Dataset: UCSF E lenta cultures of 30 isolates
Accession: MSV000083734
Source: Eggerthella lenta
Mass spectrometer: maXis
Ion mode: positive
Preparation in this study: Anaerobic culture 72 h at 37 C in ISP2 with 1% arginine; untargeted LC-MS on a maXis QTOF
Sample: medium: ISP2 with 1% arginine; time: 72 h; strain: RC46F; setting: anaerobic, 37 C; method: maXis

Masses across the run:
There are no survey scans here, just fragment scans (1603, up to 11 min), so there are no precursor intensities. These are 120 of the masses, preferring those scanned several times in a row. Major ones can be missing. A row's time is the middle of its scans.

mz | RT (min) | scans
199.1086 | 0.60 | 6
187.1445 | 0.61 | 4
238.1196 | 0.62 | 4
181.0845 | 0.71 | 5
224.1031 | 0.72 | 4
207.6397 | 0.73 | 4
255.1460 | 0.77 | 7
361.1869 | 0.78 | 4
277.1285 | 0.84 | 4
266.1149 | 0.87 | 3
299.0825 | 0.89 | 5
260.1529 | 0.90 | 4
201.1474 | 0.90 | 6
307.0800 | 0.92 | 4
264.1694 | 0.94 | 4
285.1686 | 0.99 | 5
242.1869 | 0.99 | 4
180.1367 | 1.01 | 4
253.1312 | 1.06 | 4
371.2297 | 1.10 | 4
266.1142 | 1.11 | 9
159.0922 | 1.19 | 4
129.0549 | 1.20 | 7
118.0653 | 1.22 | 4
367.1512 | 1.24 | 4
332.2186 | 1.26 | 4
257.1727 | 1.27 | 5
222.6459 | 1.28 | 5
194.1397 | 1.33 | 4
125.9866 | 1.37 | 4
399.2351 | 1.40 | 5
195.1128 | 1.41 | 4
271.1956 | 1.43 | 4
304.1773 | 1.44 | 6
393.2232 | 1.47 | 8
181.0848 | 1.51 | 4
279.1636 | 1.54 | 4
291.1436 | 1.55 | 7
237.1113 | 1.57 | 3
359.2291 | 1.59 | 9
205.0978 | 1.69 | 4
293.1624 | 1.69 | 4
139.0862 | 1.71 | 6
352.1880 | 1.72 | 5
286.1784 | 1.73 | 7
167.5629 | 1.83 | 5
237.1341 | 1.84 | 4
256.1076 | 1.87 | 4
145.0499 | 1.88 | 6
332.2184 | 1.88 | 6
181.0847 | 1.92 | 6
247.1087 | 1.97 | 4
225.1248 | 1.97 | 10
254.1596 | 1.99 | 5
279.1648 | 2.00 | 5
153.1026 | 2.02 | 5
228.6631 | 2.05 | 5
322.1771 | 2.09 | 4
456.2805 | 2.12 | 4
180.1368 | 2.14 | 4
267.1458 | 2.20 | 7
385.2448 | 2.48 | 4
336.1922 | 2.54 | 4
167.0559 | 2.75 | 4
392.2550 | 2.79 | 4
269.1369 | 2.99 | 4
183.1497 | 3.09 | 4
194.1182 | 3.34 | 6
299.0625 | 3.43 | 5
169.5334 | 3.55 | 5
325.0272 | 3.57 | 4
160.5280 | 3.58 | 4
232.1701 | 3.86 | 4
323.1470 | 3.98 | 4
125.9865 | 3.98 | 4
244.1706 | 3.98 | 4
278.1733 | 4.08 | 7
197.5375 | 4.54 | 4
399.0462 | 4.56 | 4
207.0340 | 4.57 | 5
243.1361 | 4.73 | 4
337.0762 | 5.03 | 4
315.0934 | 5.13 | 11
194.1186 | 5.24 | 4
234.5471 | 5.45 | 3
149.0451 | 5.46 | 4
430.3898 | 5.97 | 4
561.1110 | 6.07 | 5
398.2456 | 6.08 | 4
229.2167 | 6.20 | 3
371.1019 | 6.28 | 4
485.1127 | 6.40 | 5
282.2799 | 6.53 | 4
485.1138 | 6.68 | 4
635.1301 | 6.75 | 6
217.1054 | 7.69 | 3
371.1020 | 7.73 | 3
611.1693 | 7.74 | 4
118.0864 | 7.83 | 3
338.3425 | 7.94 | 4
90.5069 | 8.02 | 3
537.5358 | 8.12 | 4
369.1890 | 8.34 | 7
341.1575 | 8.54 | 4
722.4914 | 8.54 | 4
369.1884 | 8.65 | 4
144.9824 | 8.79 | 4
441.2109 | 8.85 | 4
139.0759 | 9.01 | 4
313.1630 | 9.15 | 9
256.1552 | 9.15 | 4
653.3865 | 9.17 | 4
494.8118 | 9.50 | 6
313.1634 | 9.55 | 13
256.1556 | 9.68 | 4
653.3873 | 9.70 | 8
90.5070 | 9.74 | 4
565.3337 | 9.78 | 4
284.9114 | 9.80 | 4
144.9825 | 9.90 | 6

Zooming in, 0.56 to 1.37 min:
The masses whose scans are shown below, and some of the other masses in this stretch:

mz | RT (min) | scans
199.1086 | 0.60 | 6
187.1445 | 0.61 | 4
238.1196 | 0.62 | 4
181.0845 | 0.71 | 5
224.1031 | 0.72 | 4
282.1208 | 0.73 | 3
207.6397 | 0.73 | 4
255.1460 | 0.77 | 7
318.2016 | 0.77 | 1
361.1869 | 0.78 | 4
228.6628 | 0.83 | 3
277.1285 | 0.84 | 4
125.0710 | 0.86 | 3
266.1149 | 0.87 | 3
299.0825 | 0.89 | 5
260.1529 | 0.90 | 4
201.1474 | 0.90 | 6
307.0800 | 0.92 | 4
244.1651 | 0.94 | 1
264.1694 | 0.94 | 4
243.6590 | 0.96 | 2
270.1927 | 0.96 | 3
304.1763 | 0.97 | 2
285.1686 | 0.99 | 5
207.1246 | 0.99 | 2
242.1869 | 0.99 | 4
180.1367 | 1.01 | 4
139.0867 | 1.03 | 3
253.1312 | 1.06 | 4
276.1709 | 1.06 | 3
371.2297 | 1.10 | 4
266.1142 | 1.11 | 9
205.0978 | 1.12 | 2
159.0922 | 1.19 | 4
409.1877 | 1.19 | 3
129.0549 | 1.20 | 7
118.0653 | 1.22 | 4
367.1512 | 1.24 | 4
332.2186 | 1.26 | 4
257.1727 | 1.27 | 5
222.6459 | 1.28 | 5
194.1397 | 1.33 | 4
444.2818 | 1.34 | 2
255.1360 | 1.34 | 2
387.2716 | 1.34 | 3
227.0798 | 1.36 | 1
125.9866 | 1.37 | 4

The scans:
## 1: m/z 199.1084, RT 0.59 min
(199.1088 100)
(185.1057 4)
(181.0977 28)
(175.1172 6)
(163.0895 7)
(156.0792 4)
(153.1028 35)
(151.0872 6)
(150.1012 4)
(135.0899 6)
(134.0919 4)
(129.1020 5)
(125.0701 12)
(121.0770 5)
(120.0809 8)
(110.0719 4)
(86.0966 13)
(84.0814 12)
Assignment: The ion is C9H15N2O3+. Estimated probability 0.99.
Peak assignments:
- 84.0814 = C5H10N+
- 86.0966 = C5H12N+
- 120.0809 = C8H10N+ (CH5NO3 lost)
- 121.0770 = C7H9N2+ (C2H6O3 lost)
- 125.0701 = C6H9N2O+ (C3H6O2 lost)
- 129.1020 = C6H13N2O+ (C3H2O2 lost)
- 151.0872 = C8H11N2O+ (CH4O2 lost)
- 153.1028 = C8H13N2O+ (CH2O2 lost)
- 181.0977 = C9H13N2O2+ (H2O lost)
- 199.1088 = C9H15N2O3+ (precursor)

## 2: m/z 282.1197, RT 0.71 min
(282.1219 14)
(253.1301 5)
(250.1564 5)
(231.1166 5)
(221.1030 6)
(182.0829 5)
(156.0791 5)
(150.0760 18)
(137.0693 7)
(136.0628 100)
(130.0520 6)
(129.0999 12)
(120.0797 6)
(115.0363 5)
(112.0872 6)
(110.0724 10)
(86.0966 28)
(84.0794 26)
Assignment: The ion is C11H16N5O4+. Estimated probability 0.96.
Peak assignments:
- 86.0966 = C5H12N+
- 112.0872 = C5H10N3+
- 136.0628 = C5H6N5+
- 150.0760 = C5H12NO4+
- 221.1030 = C10H13N4O2+ (CH3NO2 lost)
- 282.1219 = C11H16N5O4+ (precursor)

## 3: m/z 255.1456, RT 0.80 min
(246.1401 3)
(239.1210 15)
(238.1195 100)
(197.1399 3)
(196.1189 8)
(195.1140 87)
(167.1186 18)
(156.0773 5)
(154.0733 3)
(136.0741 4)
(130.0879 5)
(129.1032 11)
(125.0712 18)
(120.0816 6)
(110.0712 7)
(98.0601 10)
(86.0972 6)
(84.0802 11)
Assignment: Tentative composition C11H19N4O3+. Estimated probability 0.58.
Peak assignments:
- 84.0802 = C5H10N+
- 86.0972 = C5H12N+
- 98.0601 = C5H8NO+
- 110.0712 = C5H8N3+
- 120.0816 = C8H10N+
- 125.0712 = C6H9N2O+
- 129.1032 = C6H13N2O+
- 156.0773 = C6H10N3O2+ (C5H9NO lost)
- 167.1186 = C9H15N2O+ (C2H4N2O2 lost)
- 195.1140 = C10H15N2O2+ (CH4N2O lost)
- 238.1195 = C11H16N3O3+ (NH3 lost)

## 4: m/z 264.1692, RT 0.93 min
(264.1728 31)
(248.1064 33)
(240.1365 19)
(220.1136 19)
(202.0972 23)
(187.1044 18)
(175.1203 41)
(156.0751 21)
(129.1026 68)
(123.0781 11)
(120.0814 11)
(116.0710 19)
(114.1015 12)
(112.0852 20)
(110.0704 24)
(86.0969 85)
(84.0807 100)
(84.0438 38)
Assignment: The ion is C12H23N3NaO2+. This ion alone may not settle the call. Estimated probability 0.91.
Peak assignments:
- 84.0438 = C4H6NO+
- 84.0807 = C5H10N+
- 86.0969 = C5H12N+
- 112.0852 = C3H11N3Na+
- 116.0710 = C5H10NO2+
- 120.0814 = C8H10N+
- 123.0781 = C6H12NaO+
- 129.1026 = C6H13N2O+
- 156.0751 = C4H11N3NaO2+
- 175.1203 = C9H16N2Na+ (C3H7NO2 lost)

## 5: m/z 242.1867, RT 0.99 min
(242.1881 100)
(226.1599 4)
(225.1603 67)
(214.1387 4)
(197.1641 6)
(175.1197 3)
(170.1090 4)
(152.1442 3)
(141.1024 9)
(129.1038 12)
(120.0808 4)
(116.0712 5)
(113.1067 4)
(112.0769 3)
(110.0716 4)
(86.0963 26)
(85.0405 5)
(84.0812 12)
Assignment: Likely formula C12H23N3O2 ([M+H]+, ion C12H24N3O2+). Estimated probability 0.71.
Chance of each structure for C12H23N3O2 [M+H]+:
- 3-(4-aminobutyl)-6-(2-methylpropyl)piperazine-2,5-dione, CC(C)CC1NC(=O)C(CCCCN)NC1=O (0.40)
- 3-(4-aminobutyl)-6-[(2S)-butan-2-yl]piperazine-2,5-dione, CCC(C)C1NC(=O)C(CCCCN)NC1=O (in silico) (0.10)
- other (0.50)
Peak assignments:
- 84.0812 = C5H10N+
- 85.0405 = C3H5N2O+
- 86.0963 = C5H12N+
- 110.0716 = C5H8N3+
- 112.0769 = C6H10NO+
- 113.1067 = C6H13N2+
- 116.0712 = C5H10NO2+
- 120.0808 = C8H10N+
- 141.1024 = C7H13N2O+
- 152.1442 = C10H18N+ (C2H6N2O2 lost)
- 197.1641 = C11H21N2O+ (CH3NO lost)
- 225.1603 = C12H21N2O2+ (NH3 lost)
- 242.1881 = C12H24N3O2+ (precursor)

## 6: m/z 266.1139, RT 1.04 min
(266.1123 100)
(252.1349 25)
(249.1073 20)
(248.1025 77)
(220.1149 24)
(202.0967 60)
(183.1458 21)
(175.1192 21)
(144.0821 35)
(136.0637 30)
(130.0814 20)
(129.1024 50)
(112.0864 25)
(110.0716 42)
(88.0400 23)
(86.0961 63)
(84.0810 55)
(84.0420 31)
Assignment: Tentative composition C12H16N3O4+. Estimated probability 0.60.
Chance of each structure for C12H15N3O4 [M+H]+:
- O=C(O)C(Cc1cnc[nH]1)NCc1ccc(CO)o1 (0.18)
- other (0.82)
Peak assignments:
- 84.0810 = C5H10N+
- 86.0961 = C5H12N+
- 88.0400 = C3H6NO2+
- 110.0716 = C5H8N3+
- 112.0864 = C5H10N3+
- 129.1024 = C6H13N2O+
- 136.0637 = C7H8N2O+•
- 144.0821 = C10H10N+
- 202.0967 = C11H12N3O+ (CH2O2 + H2O lost)
- 248.1025 = C12H14N3O3+ (H2O lost)
- 266.1123 = C12H16N3O4+ (precursor)

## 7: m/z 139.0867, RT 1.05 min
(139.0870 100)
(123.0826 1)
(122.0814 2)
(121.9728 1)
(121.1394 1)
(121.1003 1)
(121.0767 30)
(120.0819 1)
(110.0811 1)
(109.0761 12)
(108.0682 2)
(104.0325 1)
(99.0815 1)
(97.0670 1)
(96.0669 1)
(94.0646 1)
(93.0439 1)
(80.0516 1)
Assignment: Likely formula C7H10N2O ([M+H]+, ion C7H11N2O+). Estimated probability 0.91.
Chance of each structure for C7H10N2O [M+H]+:
- 2-(3-methylpyrazin-2-yl)ethanol, Cc1nccnc1CCO (0.30)
- 2-(6-methylpyrazin-2-yl)ethanol, Cc1cncc(CCO)n1 (0.21)
- 2-(5-methylpyrazin-2-yl)ethanol, Cc1cnc(CCO)cn1 (0.05)
- 3-(2-methyl-1H-imidazol-5-yl)prop-2-en-1-ol, Cc1ncc(C=CCO)[nH]1 (0.03)
- other (0.41)
Peak assignments:
- 94.0646 = C6H8N+ (CH3NO lost)
- 99.0815 = C6H11O+ (CN2 lost)
- 109.0761 = C6H9N2+ (CH2O lost)
- 121.0767 = C7H9N2+ (H2O lost)
- 139.0870 = C7H11N2O+ (precursor)

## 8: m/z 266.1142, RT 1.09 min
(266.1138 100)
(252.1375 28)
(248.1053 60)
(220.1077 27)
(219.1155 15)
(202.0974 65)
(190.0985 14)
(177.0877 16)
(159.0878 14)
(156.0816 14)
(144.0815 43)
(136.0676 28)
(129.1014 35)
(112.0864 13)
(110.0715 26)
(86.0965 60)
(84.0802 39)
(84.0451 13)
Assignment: Tentative composition C12H16N3O4+. Estimated probability 0.60.
Chance of each structure for C12H15N3O4 [M+H]+:
- O=C(O)C(Cc1cnc[nH]1)NCc1ccc(CO)o1 (0.18)
- other (0.82)
Peak assignments:
- 84.0451 = C4H6NO+
- 84.0802 = C5H10N+
- 86.0965 = C5H12N+
- 110.0715 = C5H8N3+
- 112.0864 = C5H10N3+
- 144.0815 = C10H10N+
- 156.0816 = C11H10N+
- 177.0877 = C6H13N2O4+ (C6H3N lost)
- 190.0985 = C10H12N3O+ (C2H4O3 lost)
- 202.0974 = C11H12N3O+ (CH2O2 + H2O lost)
- 220.1077 = C11H14N3O2+ (CH2O2 lost)
- 266.1138 = C12H16N3O4+ (precursor)

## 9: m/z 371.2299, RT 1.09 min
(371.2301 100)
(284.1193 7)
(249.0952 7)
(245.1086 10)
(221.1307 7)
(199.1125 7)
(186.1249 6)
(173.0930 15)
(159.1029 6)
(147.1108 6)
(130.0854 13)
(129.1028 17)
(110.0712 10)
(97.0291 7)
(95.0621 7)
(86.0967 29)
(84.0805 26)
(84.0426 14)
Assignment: Tentative composition C17H31N4O5+. Estimated probability 0.90.
Peak assignments:
- 84.0805 = C5H10N+
- 86.0967 = C5H12N+
- 97.0291 = C5H5O2+
- 110.0712 = C5H8N3+
- 129.1028 = C6H13N2O+
- 159.1029 = C8H15O3+
- 173.0930 = C7H13N2O3+
- 186.1249 = C8H16N3O2+
- 199.1125 = C14H15O+
- 371.2301 = C17H31N4O5+ (precursor)

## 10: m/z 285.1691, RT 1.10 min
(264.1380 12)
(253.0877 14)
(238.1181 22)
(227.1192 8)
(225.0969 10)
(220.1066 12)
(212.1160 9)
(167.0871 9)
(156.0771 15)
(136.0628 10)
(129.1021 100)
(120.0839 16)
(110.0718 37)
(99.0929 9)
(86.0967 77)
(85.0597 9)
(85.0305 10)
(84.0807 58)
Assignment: By mass alone: 86.0967 C5H12N+, 84.0807 C5H10N+. Possible markers: 86.0967 (leucine or isoleucine immonium), 84.0807 (lysine or pipecolate immonium).

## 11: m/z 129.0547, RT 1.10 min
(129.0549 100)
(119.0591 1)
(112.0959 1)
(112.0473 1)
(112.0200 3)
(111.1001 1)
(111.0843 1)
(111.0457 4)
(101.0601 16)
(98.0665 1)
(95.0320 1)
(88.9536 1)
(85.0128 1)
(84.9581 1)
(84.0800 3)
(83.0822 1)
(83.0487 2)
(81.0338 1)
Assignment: Neutral losses: CO to 101.0601, CH2O2 to 83.0487.

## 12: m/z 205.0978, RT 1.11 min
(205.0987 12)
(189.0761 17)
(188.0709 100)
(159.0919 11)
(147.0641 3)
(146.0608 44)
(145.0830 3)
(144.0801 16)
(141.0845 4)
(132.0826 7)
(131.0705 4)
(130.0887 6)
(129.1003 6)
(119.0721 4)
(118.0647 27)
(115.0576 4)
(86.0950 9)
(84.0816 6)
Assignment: Likely Tryptophan, NC(Cc1c[nH]c2ccccc12)C(=O)O (C11H12N2O2, [M+H]+). Estimated probability 0.81. Class: Indoles and derivatives.
Chance of each structure for C11H12N2O2 [M+H]+:
- Tryptophan, NC(Cc1c[nH]c2ccccc12)C(=O)O (0.81)
- other (0.19)
Peak assignments:
- 84.0816 = C5H10N+
- 118.0647 = C8H8N+ (C3H5NO2 lost)
- 144.0801 = C10H10N+ (CH3NO2 lost)
- 146.0608 = C9H8NO+ (C2H5NO lost)
- 159.0919 = C10H11N2+ tryptophan immonium
- 188.0709 = C11H10NO2+ (NH3 lost)
- 205.0987 = C11H13N2O2+ (precursor)

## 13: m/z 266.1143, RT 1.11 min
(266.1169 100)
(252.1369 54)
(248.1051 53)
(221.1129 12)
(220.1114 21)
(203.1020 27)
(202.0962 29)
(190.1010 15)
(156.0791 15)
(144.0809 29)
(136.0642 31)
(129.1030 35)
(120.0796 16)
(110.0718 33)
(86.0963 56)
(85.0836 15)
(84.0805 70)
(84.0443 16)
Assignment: By mass alone: 144.0809 C10H10N+, 129.1030 C6H13N2O+, 86.0963 C5H12N+, 84.0805 C5H10N+, 84.0443 C4H6NO+. Possible markers: 86.0963 (leucine or isoleucine immonium), 84.0805 (lysine or pipecolate immonium), 84.0443 (glutamate or glutamine fragment).

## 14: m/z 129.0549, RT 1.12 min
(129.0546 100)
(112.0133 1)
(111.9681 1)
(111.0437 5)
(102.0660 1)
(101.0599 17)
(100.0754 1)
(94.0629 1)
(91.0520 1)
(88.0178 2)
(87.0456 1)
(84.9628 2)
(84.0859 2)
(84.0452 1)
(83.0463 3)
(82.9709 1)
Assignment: Likely formula C6H8O3 ([M+H]+, ion C6H9O3+). This scan alone may not settle the call. Estimated probability 0.80.
Peak assignments:
- 101.0599 = C5H9O2+ (CO lost)
- 111.0437 = C6H7O2+ (H2O lost)
- 129.0546 = C6H9O3+ (precursor)

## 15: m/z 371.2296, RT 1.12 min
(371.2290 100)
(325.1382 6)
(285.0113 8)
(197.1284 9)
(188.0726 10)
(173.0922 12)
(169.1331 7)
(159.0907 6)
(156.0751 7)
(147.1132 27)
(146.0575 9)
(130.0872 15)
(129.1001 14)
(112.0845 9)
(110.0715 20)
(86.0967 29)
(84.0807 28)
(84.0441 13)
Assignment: Tentative composition C17H31N4O5+. Estimated probability 0.60.
Peak assignments:
- 84.0441 = C4H6NO+
- 84.0807 = C5H10N+
- 86.0967 = C5H12N+
- 110.0715 = C5H8N3+
- 130.0872 = C6H12NO2+
- 147.1132 = C6H15N2O2+
- 169.1331 = C9H17N2O+
- 173.0922 = C7H13N2O3+
- 197.1284 = C10H17N2O2+
- 371.2290 = C17H31N4O5+ (precursor)

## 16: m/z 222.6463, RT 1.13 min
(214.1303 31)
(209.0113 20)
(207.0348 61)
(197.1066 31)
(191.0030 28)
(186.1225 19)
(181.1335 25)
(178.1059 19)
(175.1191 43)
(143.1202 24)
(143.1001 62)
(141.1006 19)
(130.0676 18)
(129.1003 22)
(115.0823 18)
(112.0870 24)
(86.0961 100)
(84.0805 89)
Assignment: Not annotated.

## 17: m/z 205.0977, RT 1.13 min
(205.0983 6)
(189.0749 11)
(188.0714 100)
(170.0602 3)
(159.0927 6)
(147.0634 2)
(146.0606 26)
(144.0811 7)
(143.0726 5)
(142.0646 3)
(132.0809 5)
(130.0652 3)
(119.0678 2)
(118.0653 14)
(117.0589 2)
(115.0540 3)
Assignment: [M+H]+ of Tryptophan (C11H12N2O2); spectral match. NC(Cc1c[nH]c2ccccc12)C(=O)O Alternative with the same formula: O=C(O)CNCc1c[nH]c2ccccc12.
Peak assignments:
- 115.0540 = C9H7+ (C2H6N2O2 lost)
- 118.0653 = C8H8N+ (C3H5NO2 lost)
- 130.0652 = C9H8N+ (C2H5NO2 lost)
- 132.0809 = C9H10N+ (C2H3NO2 lost)
- 142.0646 = C10H8N+ (CH5NO2 lost)
- 144.0811 = C10H10N+ (CH3NO2 lost)
- 146.0606 = C9H8NO+ (C2H5NO lost)
- 159.0927 = C10H11N2+ (CH2O2 lost)
- 170.0602 = C11H8NO+ (H2O + NH3 lost)
- 188.0714 = C11H10NO2+ (NH3 lost)
- 205.0983 = C11H13N2O2+ (precursor)

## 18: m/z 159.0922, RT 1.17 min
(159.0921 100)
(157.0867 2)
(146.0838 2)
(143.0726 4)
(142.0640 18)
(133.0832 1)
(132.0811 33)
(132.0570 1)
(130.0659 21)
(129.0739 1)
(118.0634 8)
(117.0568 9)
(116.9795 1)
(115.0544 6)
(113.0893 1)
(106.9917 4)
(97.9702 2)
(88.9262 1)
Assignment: Likely formula C10H10N2 ([M+H]+, ion C10H11N2+). This scan alone may not settle the call. Estimated probability 0.88.
Chance of each structure for C10H10N2 [M+H]+:
- 1,2,3,4-tetrahydropyrrolo[2,3-b]indole, c1ccc2c3c([nH]c2c1)NCC3 (0.35)
- 3-(aziridin-2-yl)-1H-indole, c1ccc2c(C3CN3)c[nH]c2c1 (0.09)
- 2-(1H-indol-3-yl)ethanimine, N=CCc1c[nH]c2ccccc12 (0.06)
- other (0.50)
Peak assignments:
- 115.0544 = C9H7+ (CH4N2 lost)
- 117.0568 = C8H7N+•
- 130.0659 = C9H8N+ (CH3N lost)
- 132.0811 = C9H10N+ (HCN lost)
- 143.0726 = C10H9N+•
- 159.0921 = C10H11N2+ (precursor)

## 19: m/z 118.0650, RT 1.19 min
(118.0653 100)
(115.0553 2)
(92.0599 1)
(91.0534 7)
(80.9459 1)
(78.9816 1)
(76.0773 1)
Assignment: The ion is C8H8N+. This scan alone may not settle the call. Estimated probability 0.96.
Peak assignments:
- 91.0534 = C7H7+ (HCN lost)
- 118.0653 = C8H8N+ (precursor)

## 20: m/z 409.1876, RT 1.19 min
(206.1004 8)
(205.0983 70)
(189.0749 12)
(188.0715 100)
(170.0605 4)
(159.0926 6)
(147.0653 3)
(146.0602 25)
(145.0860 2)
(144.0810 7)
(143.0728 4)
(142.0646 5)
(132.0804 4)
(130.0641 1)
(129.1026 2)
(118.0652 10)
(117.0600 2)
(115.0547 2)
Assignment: Elutes with scan 12, and together they fit one molecule, C11H12N2O2, as [M+H]+ there and [2M+H]+ here. So this ion is probably C22H25N4O4+.
Peak assignments:
- 118.0652 = C8H8N+
- 132.0804 = C9H10N+
- 142.0646 = C10H8N+
- 144.0810 = C10H10N+
- 146.0602 = C9H8NO+
- 159.0926 = C10H11N2+
- 188.0715 = C11H10NO2+
- 205.0983 = C11H13N2O2+

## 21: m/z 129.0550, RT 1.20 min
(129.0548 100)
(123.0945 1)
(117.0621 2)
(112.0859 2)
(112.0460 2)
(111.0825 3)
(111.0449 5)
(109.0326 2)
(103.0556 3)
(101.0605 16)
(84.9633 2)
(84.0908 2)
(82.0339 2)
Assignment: Likely formula C6H8O3 ([M+H]+, ion C6H9O3+). Estimated probability 0.80.
Chance of each structure for C6H8O3 [M+H]+:
- oxepane-3,6-dione, O=C1CCC(=O)COC1 (0.07)
- oxolane-2,2-dicarbaldehyde, O=CC1(C=O)CCCO1 (0.06)
- 5-hydroxy-6-methyl-4H-pyran-3-one, CC1=C(O)CC(=O)CO1 (0.03)
- other (0.84)
Peak assignments:
- 101.0605 = C5H9O2+ (CO lost)
- 111.0449 = C6H7O2+ (H2O lost)
- 129.0548 = C6H9O3+ (precursor)

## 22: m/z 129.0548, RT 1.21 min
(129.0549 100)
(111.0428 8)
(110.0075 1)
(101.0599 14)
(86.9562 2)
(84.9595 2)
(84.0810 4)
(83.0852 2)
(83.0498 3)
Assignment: Neutral losses: CO to 101.0599, CH2O2 to 83.0498. By mass alone: 83.0498 C5H7O+.

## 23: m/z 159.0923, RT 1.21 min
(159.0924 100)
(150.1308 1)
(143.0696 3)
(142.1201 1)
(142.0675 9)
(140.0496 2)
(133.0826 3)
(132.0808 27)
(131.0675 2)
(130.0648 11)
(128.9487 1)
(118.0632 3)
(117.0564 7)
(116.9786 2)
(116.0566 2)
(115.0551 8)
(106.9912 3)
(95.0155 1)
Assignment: The ion is C10H11N2+. This scan alone may not settle the call. Estimated probability 0.98.
Chance of each structure:
- 1,2,3,4-tetrahydropyrrolo[2,3-b]indole, c1ccc2c3c([nH]c2c1)NCC3 as [M+H]+ (0.17)
- 2-amino-1-(1H-indol-3-yl)ethanol, NCC(O)c1c[nH]c2ccccc12 as [M+H-H2O]+ (0.03)
- other (0.80)
Peak assignments:
- 115.0551 = C9H7+ (CH4N2 lost)
- 130.0648 = C9H8N+ (CH3N lost)
- 132.0808 = C9H10N+ (HCN lost)
- 159.0924 = C10H11N2+ (precursor)

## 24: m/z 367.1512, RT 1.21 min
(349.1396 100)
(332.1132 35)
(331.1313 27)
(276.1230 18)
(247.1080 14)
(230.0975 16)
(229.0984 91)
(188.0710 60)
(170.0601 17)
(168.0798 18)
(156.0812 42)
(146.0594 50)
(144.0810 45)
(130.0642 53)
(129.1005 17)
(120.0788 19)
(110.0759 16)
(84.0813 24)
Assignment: Likely 1-beta-D-Glucopyranosyl-L-tryptophan, NC(Cc1cn(C2OC(CO)C(O)C(O)C2O)c2ccccc12)C(=O)O or a close isomer (C17H22N2O7, [M+H]+). Estimated probability 0.81.
Peak assignments:
- 84.0813 = C5H10N+
- 144.0810 = C10H10N+
- 146.0594 = C9H8NO+
- 156.0812 = C11H10N+
- 170.0601 = C11H8NO+
- 188.0710 = C11H10NO2+
- 229.0984 = C13H13N2O2+
- 247.1080 = C13H15N2O3+
- 276.1230 = C15H18NO4+ (C2H5NO3 lost)
- 331.1313 = C17H19N2O5+ (2 H2O lost)
- 332.1132 = C17H18NO6+ (H2O + NH3 lost)
- 349.1396 = C17H21N2O6+ (H2O lost)

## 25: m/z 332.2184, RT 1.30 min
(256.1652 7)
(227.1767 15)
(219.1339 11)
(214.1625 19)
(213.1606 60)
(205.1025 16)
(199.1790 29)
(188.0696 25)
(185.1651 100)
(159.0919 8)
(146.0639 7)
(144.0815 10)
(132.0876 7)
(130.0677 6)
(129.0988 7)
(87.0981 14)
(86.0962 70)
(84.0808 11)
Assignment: Likely formula C15H29N3O5 ([M+H]+, ion C15H30N3O5+). Estimated probability 0.96.
Peak assignments:
- 84.0808 = C5H10N+
- 86.0962 = C5H12N+
- 144.0815 = C10H10N+
- 159.0919 = C10H11N2+
- 185.1651 = C10H21N2O+
- 213.1606 = C11H21N2O2+
- 219.1339 = C9H19N2O4+
- 227.1767 = C12H23N2O2+
- 256.1652 = C12H22N3O3+ (C3H8O2 lost)

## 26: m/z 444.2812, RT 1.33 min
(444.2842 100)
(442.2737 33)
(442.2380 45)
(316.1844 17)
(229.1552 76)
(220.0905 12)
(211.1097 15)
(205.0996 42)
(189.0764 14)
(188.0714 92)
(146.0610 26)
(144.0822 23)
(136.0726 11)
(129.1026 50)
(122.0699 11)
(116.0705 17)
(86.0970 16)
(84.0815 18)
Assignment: Likely formula C20H37N5O6 ([M+H]+, ion C20H38N5O6+). Estimated probability 0.94.
Peak assignments:
- 84.0815 = C5H10N+
- 86.0970 = C5H12N+
- 116.0705 = C5H10NO2+
- 129.1026 = C6H13N2O+
- 136.0726 = C3H10N3O3+
- 146.0610 = C9H8NO+
- 188.0714 = C11H10NO2+
- 211.1097 = C13H13N3+•
- 229.1552 = C11H21N2O3+
- 444.2842 = C20H38N5O6+ (precursor)

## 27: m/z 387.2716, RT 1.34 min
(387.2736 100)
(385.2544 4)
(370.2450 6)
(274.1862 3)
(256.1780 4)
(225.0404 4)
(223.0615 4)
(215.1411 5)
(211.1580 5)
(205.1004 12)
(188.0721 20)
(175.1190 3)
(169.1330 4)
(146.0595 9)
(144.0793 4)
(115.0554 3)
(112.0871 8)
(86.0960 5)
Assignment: Likely formula C17H34N6O4 ([M+H]+, ion C17H35N6O4+). Estimated probability 0.90. Class: Polypeptides.
Peak assignments:
- 86.0960 = C5H12N+
- 112.0871 = C5H10N3+
- 115.0554 = C9H7+
- 146.0595 = C9H8NO+
- 169.1330 = C9H17N2O+
- 175.1190 = C6H15N4O2+
- 188.0721 = C11H10NO2+
- 256.1780 = C11H22N5O2+
- 274.1862 = C11H24N5O3+
- 370.2450 = C17H32N5O4+ (NH3 lost)
- 387.2736 = C17H35N6O4+ (precursor)

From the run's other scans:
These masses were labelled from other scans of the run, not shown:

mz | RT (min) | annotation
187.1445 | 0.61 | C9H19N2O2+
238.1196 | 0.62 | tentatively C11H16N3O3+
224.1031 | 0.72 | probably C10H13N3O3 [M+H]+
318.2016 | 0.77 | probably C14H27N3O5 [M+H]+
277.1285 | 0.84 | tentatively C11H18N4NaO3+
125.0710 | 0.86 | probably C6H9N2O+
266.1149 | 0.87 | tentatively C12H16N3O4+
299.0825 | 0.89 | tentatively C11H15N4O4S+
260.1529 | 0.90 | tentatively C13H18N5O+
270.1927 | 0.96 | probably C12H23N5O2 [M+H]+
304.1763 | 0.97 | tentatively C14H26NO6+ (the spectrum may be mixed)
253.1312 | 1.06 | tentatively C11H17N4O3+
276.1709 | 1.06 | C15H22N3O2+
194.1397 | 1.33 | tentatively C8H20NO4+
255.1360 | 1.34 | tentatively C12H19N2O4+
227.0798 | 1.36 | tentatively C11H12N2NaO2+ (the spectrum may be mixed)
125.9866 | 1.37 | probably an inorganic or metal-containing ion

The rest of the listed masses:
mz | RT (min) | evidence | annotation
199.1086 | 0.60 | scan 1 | C9H15N2O3+
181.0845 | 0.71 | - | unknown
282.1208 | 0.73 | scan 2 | C11H16N5O4+
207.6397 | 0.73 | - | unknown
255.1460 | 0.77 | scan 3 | tentatively C11H19N4O3+
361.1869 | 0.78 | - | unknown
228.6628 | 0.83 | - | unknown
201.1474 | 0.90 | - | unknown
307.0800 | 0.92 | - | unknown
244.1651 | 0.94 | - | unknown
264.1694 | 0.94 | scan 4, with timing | probably [M+Na]+ of the molecule that gives 242.1869 (C12H23N3O2)
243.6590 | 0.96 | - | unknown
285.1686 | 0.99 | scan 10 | unknown
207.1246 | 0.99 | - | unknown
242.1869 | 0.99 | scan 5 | probably C12H23N3O2 [M+H]+
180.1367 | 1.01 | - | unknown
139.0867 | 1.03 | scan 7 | probably C7H10N2O [M+H]+
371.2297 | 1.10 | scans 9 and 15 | tentatively C17H31N4O5+
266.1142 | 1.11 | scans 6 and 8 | tentatively C12H16N3O4+
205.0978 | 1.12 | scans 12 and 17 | likely Tryptophan, C11H12N2O2 [M+H]+
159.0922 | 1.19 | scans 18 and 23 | probably C10H10N2 [M+H]+
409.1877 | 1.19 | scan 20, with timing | probably [2M+H]+ of the molecule that gives 205.0978 (likely Tryptophan)
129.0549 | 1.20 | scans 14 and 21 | probably C6H8O3 [M+H]+
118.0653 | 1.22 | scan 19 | probably C8H8N+
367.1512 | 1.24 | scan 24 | likely 1-beta-D-Glucopyranosyl-L-tryptophan or an isomer, C17H22N2O7 [M+H]+
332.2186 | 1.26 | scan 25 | probably C15H29N3O5 [M+H]+
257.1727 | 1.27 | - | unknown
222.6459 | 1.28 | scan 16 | unknown
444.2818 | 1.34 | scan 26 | probably C20H37N5O6 [M+H]+
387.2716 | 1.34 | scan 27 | probably C17H34N6O4 [M+H]+

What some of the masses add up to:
- At 0.99 min, 2 masses probably come from one molecule, C12H23N3O2: 242.1869 [M+H]+ and 264.1694 [M+Na]+.
- At 1.12 min, 2 masses probably come from one molecule, likely Tryptophan (C11H12N2O2): 205.0978 [M+H]+ and 409.1877 [2M+H]+.